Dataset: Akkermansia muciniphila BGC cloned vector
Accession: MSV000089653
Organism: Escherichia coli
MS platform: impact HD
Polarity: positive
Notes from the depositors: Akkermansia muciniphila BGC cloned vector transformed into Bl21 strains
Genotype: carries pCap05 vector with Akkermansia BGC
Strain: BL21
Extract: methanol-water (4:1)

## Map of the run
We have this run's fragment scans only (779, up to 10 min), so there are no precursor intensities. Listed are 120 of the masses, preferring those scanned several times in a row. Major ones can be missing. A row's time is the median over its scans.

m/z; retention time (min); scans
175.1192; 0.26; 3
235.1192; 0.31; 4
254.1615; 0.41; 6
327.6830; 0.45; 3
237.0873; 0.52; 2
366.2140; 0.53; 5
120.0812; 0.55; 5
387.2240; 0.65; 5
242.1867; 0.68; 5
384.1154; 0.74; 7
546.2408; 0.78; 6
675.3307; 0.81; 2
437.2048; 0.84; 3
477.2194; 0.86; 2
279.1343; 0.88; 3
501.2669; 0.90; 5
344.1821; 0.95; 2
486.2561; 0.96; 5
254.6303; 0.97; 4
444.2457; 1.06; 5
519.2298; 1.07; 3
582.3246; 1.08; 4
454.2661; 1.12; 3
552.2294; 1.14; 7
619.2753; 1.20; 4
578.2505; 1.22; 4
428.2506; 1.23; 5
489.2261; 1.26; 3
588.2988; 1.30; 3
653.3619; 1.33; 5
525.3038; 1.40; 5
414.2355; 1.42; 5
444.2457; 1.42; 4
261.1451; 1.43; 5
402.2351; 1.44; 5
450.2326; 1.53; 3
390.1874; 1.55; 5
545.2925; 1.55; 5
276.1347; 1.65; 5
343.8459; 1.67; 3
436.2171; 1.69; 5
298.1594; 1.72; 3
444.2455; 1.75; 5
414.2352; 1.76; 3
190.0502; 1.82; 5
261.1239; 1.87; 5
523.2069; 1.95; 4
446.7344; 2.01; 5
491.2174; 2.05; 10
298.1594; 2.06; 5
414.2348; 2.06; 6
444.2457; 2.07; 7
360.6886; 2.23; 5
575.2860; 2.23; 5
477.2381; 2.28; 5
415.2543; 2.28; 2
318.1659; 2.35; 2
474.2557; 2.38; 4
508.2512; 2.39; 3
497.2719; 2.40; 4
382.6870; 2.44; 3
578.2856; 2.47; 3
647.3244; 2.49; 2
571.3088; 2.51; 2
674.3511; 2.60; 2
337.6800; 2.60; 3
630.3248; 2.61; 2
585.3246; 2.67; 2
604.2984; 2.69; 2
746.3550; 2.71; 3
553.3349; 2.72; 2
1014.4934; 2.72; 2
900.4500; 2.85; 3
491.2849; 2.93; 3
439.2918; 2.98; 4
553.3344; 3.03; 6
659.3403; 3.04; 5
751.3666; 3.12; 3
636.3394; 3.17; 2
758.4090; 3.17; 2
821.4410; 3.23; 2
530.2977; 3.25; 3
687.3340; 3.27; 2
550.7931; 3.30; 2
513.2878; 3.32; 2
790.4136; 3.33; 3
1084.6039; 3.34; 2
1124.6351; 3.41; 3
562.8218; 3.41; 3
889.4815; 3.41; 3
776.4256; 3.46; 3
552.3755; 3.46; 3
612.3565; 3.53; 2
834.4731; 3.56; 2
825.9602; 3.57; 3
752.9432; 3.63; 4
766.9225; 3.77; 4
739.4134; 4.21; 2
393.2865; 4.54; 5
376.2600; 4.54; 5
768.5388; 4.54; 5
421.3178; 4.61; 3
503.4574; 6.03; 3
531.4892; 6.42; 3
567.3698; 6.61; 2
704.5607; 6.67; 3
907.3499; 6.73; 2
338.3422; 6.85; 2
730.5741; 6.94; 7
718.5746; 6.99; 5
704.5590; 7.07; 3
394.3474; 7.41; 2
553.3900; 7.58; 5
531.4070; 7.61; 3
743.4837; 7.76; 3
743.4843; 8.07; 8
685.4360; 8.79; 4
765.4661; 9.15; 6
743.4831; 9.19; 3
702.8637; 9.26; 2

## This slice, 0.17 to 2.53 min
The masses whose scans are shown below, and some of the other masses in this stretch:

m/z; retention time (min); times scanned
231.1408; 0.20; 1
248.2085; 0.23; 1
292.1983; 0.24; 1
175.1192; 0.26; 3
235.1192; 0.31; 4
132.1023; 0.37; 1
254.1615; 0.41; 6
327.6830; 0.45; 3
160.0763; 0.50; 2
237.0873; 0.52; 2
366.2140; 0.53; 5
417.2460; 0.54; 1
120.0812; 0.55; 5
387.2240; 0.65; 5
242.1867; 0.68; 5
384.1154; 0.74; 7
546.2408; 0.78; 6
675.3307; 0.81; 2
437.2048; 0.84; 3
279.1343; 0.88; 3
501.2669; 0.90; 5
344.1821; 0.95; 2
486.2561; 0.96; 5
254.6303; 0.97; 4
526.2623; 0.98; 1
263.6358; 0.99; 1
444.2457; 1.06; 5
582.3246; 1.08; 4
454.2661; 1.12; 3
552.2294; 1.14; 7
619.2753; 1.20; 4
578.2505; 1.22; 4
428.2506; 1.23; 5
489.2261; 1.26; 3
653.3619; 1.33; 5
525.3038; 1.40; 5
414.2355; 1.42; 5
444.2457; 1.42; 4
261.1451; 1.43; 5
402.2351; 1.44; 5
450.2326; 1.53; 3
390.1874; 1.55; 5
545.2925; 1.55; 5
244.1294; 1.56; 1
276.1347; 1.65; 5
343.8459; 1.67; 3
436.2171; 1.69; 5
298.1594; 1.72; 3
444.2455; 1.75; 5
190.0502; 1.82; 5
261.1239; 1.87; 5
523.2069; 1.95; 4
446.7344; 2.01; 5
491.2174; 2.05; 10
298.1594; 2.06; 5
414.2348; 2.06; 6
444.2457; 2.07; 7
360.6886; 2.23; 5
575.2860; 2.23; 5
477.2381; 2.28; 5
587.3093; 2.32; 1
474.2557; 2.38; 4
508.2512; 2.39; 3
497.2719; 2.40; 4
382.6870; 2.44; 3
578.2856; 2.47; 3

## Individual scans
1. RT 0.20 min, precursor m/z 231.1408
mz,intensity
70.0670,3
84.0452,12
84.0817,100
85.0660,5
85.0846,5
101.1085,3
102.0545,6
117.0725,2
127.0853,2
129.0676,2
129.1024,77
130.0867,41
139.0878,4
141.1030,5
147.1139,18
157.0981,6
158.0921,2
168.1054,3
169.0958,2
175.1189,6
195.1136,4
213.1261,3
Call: No formula scored well. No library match.

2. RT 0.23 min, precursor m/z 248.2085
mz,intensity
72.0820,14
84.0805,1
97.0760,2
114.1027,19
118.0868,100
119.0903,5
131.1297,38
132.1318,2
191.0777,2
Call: Tentative formulas, best first: C10H26N5O2+, score 0.63. If right, neutral C10H25N5O2, [M+H]+. Assuming C10H26N5O2+: fragments: 131.1297 C5H15N4+, 118.0868 C5H12NO2+, 114.1027 C5H12N3+, 72.0820 C4H10N+. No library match.

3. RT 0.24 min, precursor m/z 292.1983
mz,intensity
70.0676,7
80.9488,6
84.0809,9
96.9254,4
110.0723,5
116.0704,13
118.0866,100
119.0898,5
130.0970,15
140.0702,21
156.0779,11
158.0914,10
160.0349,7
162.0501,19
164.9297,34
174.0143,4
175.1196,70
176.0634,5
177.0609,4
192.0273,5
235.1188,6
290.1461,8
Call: Fragments with one fitting formula: 118.0866 C5H12NO2+, 116.0704 C5H10NO2+, 84.0809 C5H10N+. No formula scored well. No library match.

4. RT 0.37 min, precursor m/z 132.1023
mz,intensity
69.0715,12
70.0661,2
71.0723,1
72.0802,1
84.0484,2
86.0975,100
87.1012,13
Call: Tentatively Isoleucine, CCC(C)C(N)C(=O)O or a related isomer (C6H13NO2, [M+H]+). (p = 0.68). Class: Carboxylic acids and derivatives. This scan alone may not settle the call.
Peaks:
- 86.0975 C5H12N+ loss of CH2O2

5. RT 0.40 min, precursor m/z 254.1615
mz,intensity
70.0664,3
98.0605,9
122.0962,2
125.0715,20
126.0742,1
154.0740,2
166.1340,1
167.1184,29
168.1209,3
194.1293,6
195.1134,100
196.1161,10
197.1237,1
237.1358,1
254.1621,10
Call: Tentatively Verpacamide A, NC(N)=NCCCC1NC(=O)C2CCCN2C1=O or a related isomer (C11H19N5O2, [M+H]+). (p = 0.68). Class: Carboxylic acids and derivatives.
Peaks:
- 254.1621 precursor
- 195.1134 C10H15N2O2+ loss of CH5N3
- 194.1293 C10H16N3O+ loss of CH4N2O
- 167.1184 C9H15N2O+ loss of C2H5N3O
- 125.0715 C6H9N2O+
- 98.0605 C5H8NO+

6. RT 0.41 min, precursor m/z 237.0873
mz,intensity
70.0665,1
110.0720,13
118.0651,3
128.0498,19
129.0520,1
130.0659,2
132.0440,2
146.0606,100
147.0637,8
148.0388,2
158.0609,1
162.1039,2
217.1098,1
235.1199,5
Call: C11H13N2O4+; most likely C11H12N2O4 as [M+H]+. No structure assigned. (p = 0.73).
Peaks:
- 146.0606 C9H8NO+ loss of C2H5NO3
- 128.0498 C9H6N+
Chance of each structure for C11H12N2O4 [M+H]+:
- 3-(3-hydroxy-2-oxo-2,3-dihydro-1H-indol-3-yl)-alanine, NC(CC1(O)C(=O)Nc2ccccc21)C(=O)O, p=0.22
- Formylkynurenine, NC(CC(=O)c1ccccc1NC=O)C(=O)O, p=0.11
- not listed, p=0.67

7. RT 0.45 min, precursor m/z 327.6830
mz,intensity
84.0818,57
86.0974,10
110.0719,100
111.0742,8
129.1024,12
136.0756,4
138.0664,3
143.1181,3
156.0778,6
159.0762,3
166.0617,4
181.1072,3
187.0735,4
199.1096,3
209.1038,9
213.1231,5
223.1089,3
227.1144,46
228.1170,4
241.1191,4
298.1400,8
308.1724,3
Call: Fragments with one fitting formula: 110.0719 C5H8N3+. Often a marker: 110.0719 (histidine immonium); isomers are possible. No formula scored well. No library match.

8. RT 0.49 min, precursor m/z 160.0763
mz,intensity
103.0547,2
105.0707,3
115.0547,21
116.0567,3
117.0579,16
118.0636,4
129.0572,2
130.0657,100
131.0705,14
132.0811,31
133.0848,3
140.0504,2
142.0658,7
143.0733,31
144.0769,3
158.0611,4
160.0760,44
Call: [M+H]+ of C10H9NO; best candidate, uncertain: quinolin-4-ylmethanol, OCc1ccnc2ccccc12. (p = 0.60). Class: Quinolines and derivatives.
Peaks:
- 160.0760 precursor
- 143.0733 C10H9N+•
- 142.0658 C10H8N+ loss of H2O
- 132.0811 C9H10N+ loss of CO
- 130.0657 C9H8N+ loss of CH2O
- 117.0579 C8H7N+•
- 115.0547 C9H7+ loss of CH3NO
Chance of each structure for C10H9NO [M+H]+:
- quinolin-4-ylmethanol, OCc1ccnc2ccccc12, p=0.60
- not listed, p=0.40

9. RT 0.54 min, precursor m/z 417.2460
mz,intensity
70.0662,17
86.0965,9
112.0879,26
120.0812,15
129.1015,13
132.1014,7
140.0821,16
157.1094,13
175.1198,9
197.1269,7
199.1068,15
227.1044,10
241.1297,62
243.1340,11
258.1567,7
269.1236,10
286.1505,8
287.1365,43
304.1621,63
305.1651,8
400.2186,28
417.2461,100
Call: Tentatively Arg-Glu-Ile, CCC(C)C(NC(=O)C(CCC(=O)O)NC(=O)C(N)CCCN=C(N)N)C(=O)O or a related isomer (C17H32N6O6, [M+H]+). (p = 0.51). Class: Polypeptides.
Peaks:
- 417.2461 precursor
- 304.1621 C11H22N5O5+
- 287.1365 C11H19N4O5+
- 258.1567 C10H20N5O3+
- 241.1297 C10H17N4O3+
- 227.1044 C11H11N6+
- 199.1068 C7H13N5O2+•
- 197.1269 C8H15N5O+•
- 175.1198 C6H15N4O2+
- 157.1094 C6H13N4O+
- 140.0821 C6H10N3O+
- 120.0812 C8H10N+
- 112.0879 C5H10N3+
- 86.0965 C5H12N+
- 70.0662 C4H8N+
Chance of each structure for C17H32N6O6 [M+H]+:
- Arg-Glu-Ile, CCC(C)C(NC(=O)C(CCC(=O)O)NC(=O)C(N)CCCN=C(N)N)C(=O)O, p=0.16
- Arg-Glu-Leu, CC(C)CC(NC(=O)C(CCC(=O)O)NC(=O)C(N)CCCN=C(N)N)C(=O)O, p=0.10
- not listed, p=0.74

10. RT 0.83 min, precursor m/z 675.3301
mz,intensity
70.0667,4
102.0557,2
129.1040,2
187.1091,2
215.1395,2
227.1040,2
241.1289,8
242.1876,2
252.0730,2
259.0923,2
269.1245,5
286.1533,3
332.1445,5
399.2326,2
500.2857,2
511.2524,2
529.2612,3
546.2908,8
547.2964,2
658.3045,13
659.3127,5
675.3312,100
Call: C27H47N8O12+; most likely C27H46N8O12 as [M+H]+. No structure assigned. This scan alone may not settle the call. (p = 0.80).
Peaks:
- 659.3127 C27H45N7O12+•
- 658.3045 C27H44N7O12+ loss of NH3
- 546.2908 C22H40N7O9+
- 399.2326 C12H31N8O7+
- 286.1533 C13H22N2O5+•
- 242.1876 C12H24N3O2+
- 241.1289 C9H21O7+
- 215.1395 C10H19N2O3+
- 187.1091 C8H15N2O3+
- 102.0557 C4H8NO2+
Chance of each structure for C27H46N8O12 [M+H]+:
- CC(C)CC(NC(=O)C(CCC(=O)O)NC(=O)C(N)CCCN=C(N)N)C(=O)NC(CCC(=O)O)C(=O)NC(CCC(=O)O)C(=O)O, p=0.12
- CCC(C)C(NC(=O)C(CCC(=O)O)NC(=O)C(N)CCCNC(=N)N)C(=O)NC(CCC(=O)O)C(=O)NC(CCC(=O)O)C(=O)O (in silico), p=0.03
- not listed, p=0.85

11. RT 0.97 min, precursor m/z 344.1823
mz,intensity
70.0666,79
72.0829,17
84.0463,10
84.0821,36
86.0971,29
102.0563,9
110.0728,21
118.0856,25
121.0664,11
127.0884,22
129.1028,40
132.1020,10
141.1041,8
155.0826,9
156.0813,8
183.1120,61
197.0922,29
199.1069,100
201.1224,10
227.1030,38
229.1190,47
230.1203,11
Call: Composition C15H26N3O6+; not identified further. This scan alone may not settle the call.

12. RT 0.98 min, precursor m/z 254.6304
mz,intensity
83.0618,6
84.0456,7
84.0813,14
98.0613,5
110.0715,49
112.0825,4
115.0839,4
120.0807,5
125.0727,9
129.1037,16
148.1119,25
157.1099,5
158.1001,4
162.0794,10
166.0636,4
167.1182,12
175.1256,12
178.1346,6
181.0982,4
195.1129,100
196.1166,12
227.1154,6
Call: No formula scored well. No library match.

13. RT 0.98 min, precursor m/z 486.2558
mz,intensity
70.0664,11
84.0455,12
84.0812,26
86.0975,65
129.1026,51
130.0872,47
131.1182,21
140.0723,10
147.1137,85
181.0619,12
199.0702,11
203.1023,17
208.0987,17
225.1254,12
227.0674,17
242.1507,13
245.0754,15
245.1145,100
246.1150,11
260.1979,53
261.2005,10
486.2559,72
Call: Ion formula probably C21H36N5O8+. (p = 0.78).
Peaks:
- 486.2559 precursor
- 260.1979 C12H26N3O3+
- 245.1145 C10H17N2O5+
- 245.0754 C7H11N5O5+•
- 242.1507 C11H20N3O3+
- 227.0674 C9H11N2O5+
- 181.0619 C8H9N2O3+
- 147.1137 C6H15N2O2+
- 131.1182 C6H15N2O+
- 130.0872 C6H12NO2+
- 129.1026 C6H13N2O+
- 86.0975 C5H12N+
- 84.0812 C5H10N+
- 84.0455 C4H6NO+

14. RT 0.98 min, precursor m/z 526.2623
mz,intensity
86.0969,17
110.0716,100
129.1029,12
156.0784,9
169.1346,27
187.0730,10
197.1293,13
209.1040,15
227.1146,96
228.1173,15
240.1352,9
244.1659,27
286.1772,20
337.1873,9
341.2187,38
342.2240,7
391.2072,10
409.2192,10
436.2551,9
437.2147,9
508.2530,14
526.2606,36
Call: Tentatively CC(C)CC(NC(=O)CNC(=O)C(N)CCC(=O)O)C(=O)NC(Cc1cnc[nH]1)C(=O)NC(C)C(=O)O or a related isomer (C22H35N7O8, [M+H]+). (p = 0.52).
Peaks:
- 526.2606 precursor
- 508.2530 C22H34N7O7+ loss of H2O
- 437.2147 C19H29N6O6+ loss of C3H7NO2
- 436.2551 C21H34N5O5+ loss of CH2N2O3
- 409.2192 C18H29N6O5+
- 286.1772 C13H24N3O4+
- 244.1659 C11H22N3O3+
- 240.1352 C11H18N3O3+
- 227.1146 C9H15N4O3+
- 209.1040 C9H13N4O2+
- 197.1293 C10H17N2O2+
- 187.0730 C8H7N6+
- 169.1346 C9H17N2O+
- 129.1029 C6H13N2O+
- 110.0716 C5H8N3+
- 86.0969 C5H12N+
Chance of each structure for C22H35N7O8 [M+H]+:
- CC(C)CC(NC(=O)CNC(=O)C(N)CCC(=O)O)C(=O)NC(Cc1cnc[nH]1)C(=O)NC(C)C(=O)O, p=0.24
- CCC(C)C(NC(=O)CNC(=O)C(N)CCC(=O)O)C(=O)NC(Cc1cnc[nH]1)C(=O)NC(C)C(=O)O (in silico), p=0.03
- not listed, p=0.73

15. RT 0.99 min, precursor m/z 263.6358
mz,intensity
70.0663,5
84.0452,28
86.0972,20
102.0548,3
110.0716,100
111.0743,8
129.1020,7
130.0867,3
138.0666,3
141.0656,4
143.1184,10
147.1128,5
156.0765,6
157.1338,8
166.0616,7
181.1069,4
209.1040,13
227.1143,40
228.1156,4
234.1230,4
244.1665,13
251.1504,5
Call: No formula scored well. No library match.

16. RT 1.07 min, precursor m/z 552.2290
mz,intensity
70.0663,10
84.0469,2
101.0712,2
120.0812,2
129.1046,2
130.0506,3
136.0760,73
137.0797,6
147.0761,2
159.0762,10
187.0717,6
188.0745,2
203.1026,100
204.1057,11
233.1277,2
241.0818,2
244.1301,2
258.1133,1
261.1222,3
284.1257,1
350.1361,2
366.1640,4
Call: Tentatively CC(NC(=O)C(N)CC(=O)O)C(=O)NC(Cc1ccc(O)cc1)C(=O)N1CCCC1C(=O)NC(CO)C(=O)O or a related isomer (C24H33N5O10, [M+H]+). (p = 0.51). Class: Polypeptides.
Peaks:
- 366.1640 C12H24N5O8+
- 203.1026 C8H15N2O4+
- 187.0717 C7H11N2O4+
- 159.0762 C6H11N2O3+
- 136.0760 C8H10NO+
- 70.0663 C4H8N+
Chance of each structure for C24H33N5O10 [M+H]+:
- CC(NC(=O)C(N)CC(=O)O)C(=O)NC(Cc1ccc(O)cc1)C(=O)N1CCCC1C(=O)NC(CO)C(=O)O, p=0.24
- NCC(=O)NC(CCC(=O)O)C(=O)NC(Cc1ccc(O)cc1)C(=O)N1CCCC1C(=O)NC(CO)C(=O)O (in silico), p=0.03
- not listed, p=0.73

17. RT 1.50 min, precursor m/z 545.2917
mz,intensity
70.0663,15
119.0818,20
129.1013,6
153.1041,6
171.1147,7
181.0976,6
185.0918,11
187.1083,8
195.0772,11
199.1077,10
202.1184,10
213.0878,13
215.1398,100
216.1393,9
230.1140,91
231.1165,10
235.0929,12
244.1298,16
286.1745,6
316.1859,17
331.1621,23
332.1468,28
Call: C23H41N6O9+; most likely C23H40N6O9 as [M+H]+. No structure assigned. (p = 0.86).
Peaks:
- 332.1468 C13H22N3O7+
- 331.1621 C13H23N4O6+
- 316.1859 C12H24N6O4+•
- 244.1298 C10H18N3O4+
- 235.0929 C8H15N2O6+
- 230.1140 C9H16N3O4+
- 216.1393 C14H18NO+
- 215.1398 C10H19N2O3+
- 213.0878 C9H13N2O4+
- 202.1184 C8H16N3O3+
- 199.1077 C9H15N2O3+
- 195.0772 C9H11N2O3+
- 187.1083 C8H15N2O3+
- 185.0918 C8H13N2O3+
- 181.0976 C9H13N2O2+
- 119.0818 C4H11N2O2+
- 70.0663 C4H8N+
Chance of each structure for C23H40N6O9 [M+H]+:
- CC(C)C(NC(=O)C1CCCN1C(=O)C(NC(=O)C(CCC(N)=O)NC(=O)C(N)C(C)O)C(C)O)C(=O)O (in silico), p=0.15
- not listed, p=0.85

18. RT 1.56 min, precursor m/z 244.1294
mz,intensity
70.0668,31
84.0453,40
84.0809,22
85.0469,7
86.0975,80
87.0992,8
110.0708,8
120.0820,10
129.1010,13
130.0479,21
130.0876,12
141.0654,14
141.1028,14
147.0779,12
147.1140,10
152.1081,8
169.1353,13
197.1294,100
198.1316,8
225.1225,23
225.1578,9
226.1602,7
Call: Ion formula probably C10H18N3O4+. May be an in-source fragment.

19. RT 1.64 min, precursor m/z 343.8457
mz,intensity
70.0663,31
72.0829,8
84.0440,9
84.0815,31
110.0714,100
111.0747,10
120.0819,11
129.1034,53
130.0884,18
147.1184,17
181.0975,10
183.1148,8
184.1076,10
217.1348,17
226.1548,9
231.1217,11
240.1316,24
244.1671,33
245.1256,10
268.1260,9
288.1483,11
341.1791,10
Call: Fragments with one fitting formula: 110.0714 C5H8N3+, 84.0815 C5H10N+. Often a marker: 110.0714 (histidine immonium), 84.0815 (lysine or pipecolate immonium); isomers are possible. No formula scored well. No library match.

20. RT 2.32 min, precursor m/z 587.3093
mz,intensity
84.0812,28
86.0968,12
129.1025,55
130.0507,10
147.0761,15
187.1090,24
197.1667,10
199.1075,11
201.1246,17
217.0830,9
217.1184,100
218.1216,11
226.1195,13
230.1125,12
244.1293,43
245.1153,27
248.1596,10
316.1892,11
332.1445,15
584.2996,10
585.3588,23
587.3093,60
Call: Fragments with one fitting formula: 130.0507 C5H8NO3+, 129.1025 C6H13N2O+, 86.0968 C5H12N+, 84.0812 C5H10N+. Often a marker: 84.0812 (lysine or pipecolate immonium); isomers are possible. No formula scored well. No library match.

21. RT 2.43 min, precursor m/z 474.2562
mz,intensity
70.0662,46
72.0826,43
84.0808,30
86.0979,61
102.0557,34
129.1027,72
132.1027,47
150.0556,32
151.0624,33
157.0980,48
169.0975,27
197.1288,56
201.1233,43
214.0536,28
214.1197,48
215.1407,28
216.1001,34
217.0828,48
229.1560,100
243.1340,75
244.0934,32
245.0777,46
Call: Ion formula probably C20H36N5O8+. (p = 0.70).
Peaks:
- 245.0777 C9H13N2O6+
- 244.0934 C9H14N3O5+
- 243.1340 C11H19N2O4+
- 229.1560 C11H21N2O3+
- 217.0828 C8H13N2O5+
- 215.1407 C10H19N2O3+
- 214.1197 C9H16N3O3+
- 201.1233 C9H17N2O3+
- 197.1288 C10H17N2O2+
- 169.0975 C8H13N2O2+
- 157.0980 C7H13N2O2+
- 151.0624 C6H7N4O+
- 150.0556 C8H8NO2+
- 132.1027 C6H14NO2+
- 129.1027 C6H13N2O+
- 102.0557 C4H8NO2+
- 84.0808 C5H10N+
- 70.0662 C4H8N+

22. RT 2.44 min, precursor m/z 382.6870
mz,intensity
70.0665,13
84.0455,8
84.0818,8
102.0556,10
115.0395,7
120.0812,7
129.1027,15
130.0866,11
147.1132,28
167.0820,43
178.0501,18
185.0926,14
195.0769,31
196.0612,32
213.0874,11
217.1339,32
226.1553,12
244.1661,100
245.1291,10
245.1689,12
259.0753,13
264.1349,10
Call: Fragments with one fitting formula: 167.0820 C8H11N2O2+, 147.1132 C6H15N2O2+, 130.0866 C6H12NO2+, 129.1027 C6H13N2O+, 120.0812 C8H10N+, 115.0395 C5H7O3+, 102.0556 C4H8NO2+. No formula scored well. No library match.

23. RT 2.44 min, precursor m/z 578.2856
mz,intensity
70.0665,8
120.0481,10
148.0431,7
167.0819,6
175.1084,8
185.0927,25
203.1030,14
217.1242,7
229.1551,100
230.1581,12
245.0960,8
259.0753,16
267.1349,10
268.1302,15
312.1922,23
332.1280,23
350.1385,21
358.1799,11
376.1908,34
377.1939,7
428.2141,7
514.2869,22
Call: C24H44N5O9S+; most likely C24H43N5O9S as [M+H]+. No structure assigned. (p = 0.87).
Peaks:
- 514.2869 C23H40N5O8+ loss of CH4OS
- 376.1908 C16H30N3O5S+
- 358.1799 C16H28N3O4S+
- 350.1385 C13H24N3O6S+
- 332.1280 C13H22N3O5S+
- 312.1922 C15H26N3O4+
- 268.1302 C12H18N3O4+
- 267.1349 C13H19N2O4+
- 229.1551 C11H21N2O3+
- 203.1030 C8H15N2O4+
- 185.0927 C8H13N2O3+
- 175.1084 C7H15N2O3+
- 167.0819 C8H11N2O2+
- 148.0431 C5H10NO2S+
- 120.0481 C4H10NOS+

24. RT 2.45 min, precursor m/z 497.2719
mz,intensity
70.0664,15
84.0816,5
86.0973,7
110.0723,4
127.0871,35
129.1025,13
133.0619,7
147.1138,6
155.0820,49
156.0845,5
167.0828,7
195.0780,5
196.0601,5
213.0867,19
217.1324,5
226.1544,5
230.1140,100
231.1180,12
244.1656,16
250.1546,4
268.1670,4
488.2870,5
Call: Tentatively CCC(C)C(NC(=O)C1CCCN1C(=O)CN)C(=O)N1CCCC1C(=O)NC(CC(N)=O)C(=O)O or a related isomer (C22H36N6O7, [M+H]+). (p = 0.51). Class: Polypeptides.
Peaks:
- 244.1656 C11H22N3O3+
- 230.1140 C9H16N3O4+
- 195.0780 C9H11N2O3+
- 167.0828 C8H11N2O2+
- 155.0820 C7H11N2O2+
- 147.1138 C6H15N2O2+
- 133.0619 C4H9N2O3+
- 129.1025 C6H13N2O+
- 127.0871 C6H11N2O+
- 86.0973 C5H12N+
- 84.0816 C5H10N+
Chance of each structure for C22H36N6O7 [M+H]+:
- CCC(C)C(NC(=O)C1CCCN1C(=O)CN)C(=O)N1CCCC1C(=O)NC(CC(N)=O)C(=O)O, p=0.22
- CC(C)CC(NC(=O)C1CCCN1C(=O)CN)C(=O)N1CCCC1C(=O)NC(CC(N)=O)C(=O)O (in silico), p=0.06
- not listed, p=0.72

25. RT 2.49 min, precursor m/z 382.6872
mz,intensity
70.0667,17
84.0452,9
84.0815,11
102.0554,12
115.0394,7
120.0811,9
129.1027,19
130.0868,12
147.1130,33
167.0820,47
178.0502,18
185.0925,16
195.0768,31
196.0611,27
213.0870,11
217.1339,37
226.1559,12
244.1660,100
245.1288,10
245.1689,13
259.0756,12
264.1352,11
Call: Fragments with one fitting formula: 167.0820 C8H11N2O2+, 147.1130 C6H15N2O2+, 130.0868 C6H12NO2+, 129.1027 C6H13N2O+, 120.0811 C8H10N+, 115.0394 C5H7O3+, 102.0554 C4H8NO2+, 84.0815 C5H10N+, 84.0452 C4H6NO+. No formula scored well. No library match.

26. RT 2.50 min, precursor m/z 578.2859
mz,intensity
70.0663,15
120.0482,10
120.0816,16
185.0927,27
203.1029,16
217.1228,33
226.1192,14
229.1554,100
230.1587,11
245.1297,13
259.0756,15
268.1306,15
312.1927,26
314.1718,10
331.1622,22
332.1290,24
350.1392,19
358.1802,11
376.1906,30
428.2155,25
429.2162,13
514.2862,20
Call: C24H44N5O9S+; most likely C24H43N5O9S as [M+H]+. No structure assigned. (p = 0.84).
Peaks:
- 428.2155 C18H30N5O7+
- 376.1906 C16H30N3O5S+
- 358.1802 C16H28N3O4S+
- 350.1392 C13H24N3O6S+
- 332.1290 C13H22N3O5S+
- 331.1622 C13H23N4O6+
- 314.1718 C14H24N3O5+
- 312.1927 C15H26N3O4+
- 268.1306 C12H18N3O4+
- 245.1297 C14H17N2O2+
- 229.1554 C11H21N2O3+
- 226.1192 C10H16N3O3+
- 217.1228 C14H17O2+
- 203.1029 C8H15N2O4+
- 185.0927 C8H13N2O3+
- 120.0816 C8H10N+
- 120.0482 C4H10NOS+
- 70.0663 C4H8N+

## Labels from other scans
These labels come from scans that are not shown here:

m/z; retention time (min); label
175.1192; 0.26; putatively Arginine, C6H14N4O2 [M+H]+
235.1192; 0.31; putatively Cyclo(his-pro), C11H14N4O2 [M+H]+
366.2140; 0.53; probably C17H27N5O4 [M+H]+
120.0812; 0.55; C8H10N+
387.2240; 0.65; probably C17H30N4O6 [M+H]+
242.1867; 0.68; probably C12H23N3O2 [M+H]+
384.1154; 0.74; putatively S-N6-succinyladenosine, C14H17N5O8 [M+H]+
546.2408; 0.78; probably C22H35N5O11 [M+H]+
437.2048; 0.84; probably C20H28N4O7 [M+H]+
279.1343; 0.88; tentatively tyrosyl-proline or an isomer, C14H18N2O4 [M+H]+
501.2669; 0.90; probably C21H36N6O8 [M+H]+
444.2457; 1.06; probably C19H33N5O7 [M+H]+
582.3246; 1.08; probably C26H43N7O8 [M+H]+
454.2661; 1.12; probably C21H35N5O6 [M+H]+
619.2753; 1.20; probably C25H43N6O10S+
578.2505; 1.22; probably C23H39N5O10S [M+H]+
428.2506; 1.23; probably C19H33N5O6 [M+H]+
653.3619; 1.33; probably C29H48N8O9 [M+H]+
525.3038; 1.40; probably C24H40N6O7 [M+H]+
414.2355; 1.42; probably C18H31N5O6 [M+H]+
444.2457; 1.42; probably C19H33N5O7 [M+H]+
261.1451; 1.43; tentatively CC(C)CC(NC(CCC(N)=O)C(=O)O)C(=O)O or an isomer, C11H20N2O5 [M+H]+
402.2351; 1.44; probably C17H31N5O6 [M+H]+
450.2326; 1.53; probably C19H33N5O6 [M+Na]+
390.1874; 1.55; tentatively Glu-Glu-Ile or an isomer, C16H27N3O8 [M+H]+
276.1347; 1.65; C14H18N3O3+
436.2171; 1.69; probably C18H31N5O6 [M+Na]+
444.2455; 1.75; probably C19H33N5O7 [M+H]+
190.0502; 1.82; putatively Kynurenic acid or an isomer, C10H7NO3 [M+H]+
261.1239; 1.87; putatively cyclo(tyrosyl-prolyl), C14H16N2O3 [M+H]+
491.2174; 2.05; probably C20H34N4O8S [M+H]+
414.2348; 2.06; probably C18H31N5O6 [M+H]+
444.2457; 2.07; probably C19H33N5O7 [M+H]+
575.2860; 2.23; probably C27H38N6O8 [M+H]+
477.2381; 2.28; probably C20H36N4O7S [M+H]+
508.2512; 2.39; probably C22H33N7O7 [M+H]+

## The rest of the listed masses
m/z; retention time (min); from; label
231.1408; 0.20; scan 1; unknown
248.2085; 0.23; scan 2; unknown
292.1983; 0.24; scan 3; unknown
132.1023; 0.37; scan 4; tentatively Isoleucine or an isomer, C6H13NO2 [M+H]+
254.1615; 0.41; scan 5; tentatively Verpacamide A or an isomer, C11H19N5O2 [M+H]+
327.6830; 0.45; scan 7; unknown
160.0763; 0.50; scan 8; tentatively quinolin-4-ylmethanol, C10H9NO [M+H]+
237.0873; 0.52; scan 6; probably C11H12N2O4 [M+H]+
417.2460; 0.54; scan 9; tentatively Arg-Glu-Ile or an isomer, C17H32N6O6 [M+H]+
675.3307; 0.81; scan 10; probably C27H46N8O12 [M+H]+
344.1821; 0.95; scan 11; probably C15H26N3O6+
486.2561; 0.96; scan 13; tentatively C21H36N5O8+
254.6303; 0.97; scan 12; unknown
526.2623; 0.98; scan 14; tentatively CC(C)CC(NC(=O)CNC(=O)C(N)CCC(=O)O)C(=O)NC(Cc1cnc[nH]1)C(=O)NC(C)C(=O)O or an isomer, C22H35N7O8 [M+H]+
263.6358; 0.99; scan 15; unknown
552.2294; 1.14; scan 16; tentatively CC(NC(=O)C(N)CC(=O)O)C(=O)NC(Cc1ccc(O)cc1)C(=O)N1CCCC1C(=O)NC(CO)C(=O)O or an isomer, C24H33N5O10 [M+H]+
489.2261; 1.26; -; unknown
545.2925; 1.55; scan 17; probably C23H40N6O9 [M+H]+
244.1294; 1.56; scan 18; tentatively C10H18N3O4+
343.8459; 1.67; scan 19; unknown
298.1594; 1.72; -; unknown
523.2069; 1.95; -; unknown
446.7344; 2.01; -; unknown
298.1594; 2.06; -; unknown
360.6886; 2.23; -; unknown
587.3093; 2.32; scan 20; unknown
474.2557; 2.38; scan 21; tentatively C20H36N5O8+
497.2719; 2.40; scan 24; tentatively CCC(C)C(NC(=O)C1CCCN1C(=O)CN)C(=O)N1CCCC1C(=O)NC(CC(N)=O)C(=O)O or an isomer, C22H36N6O7 [M+H]+
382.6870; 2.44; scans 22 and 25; unknown
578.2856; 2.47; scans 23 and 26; probably C24H43N5O9S [M+H]+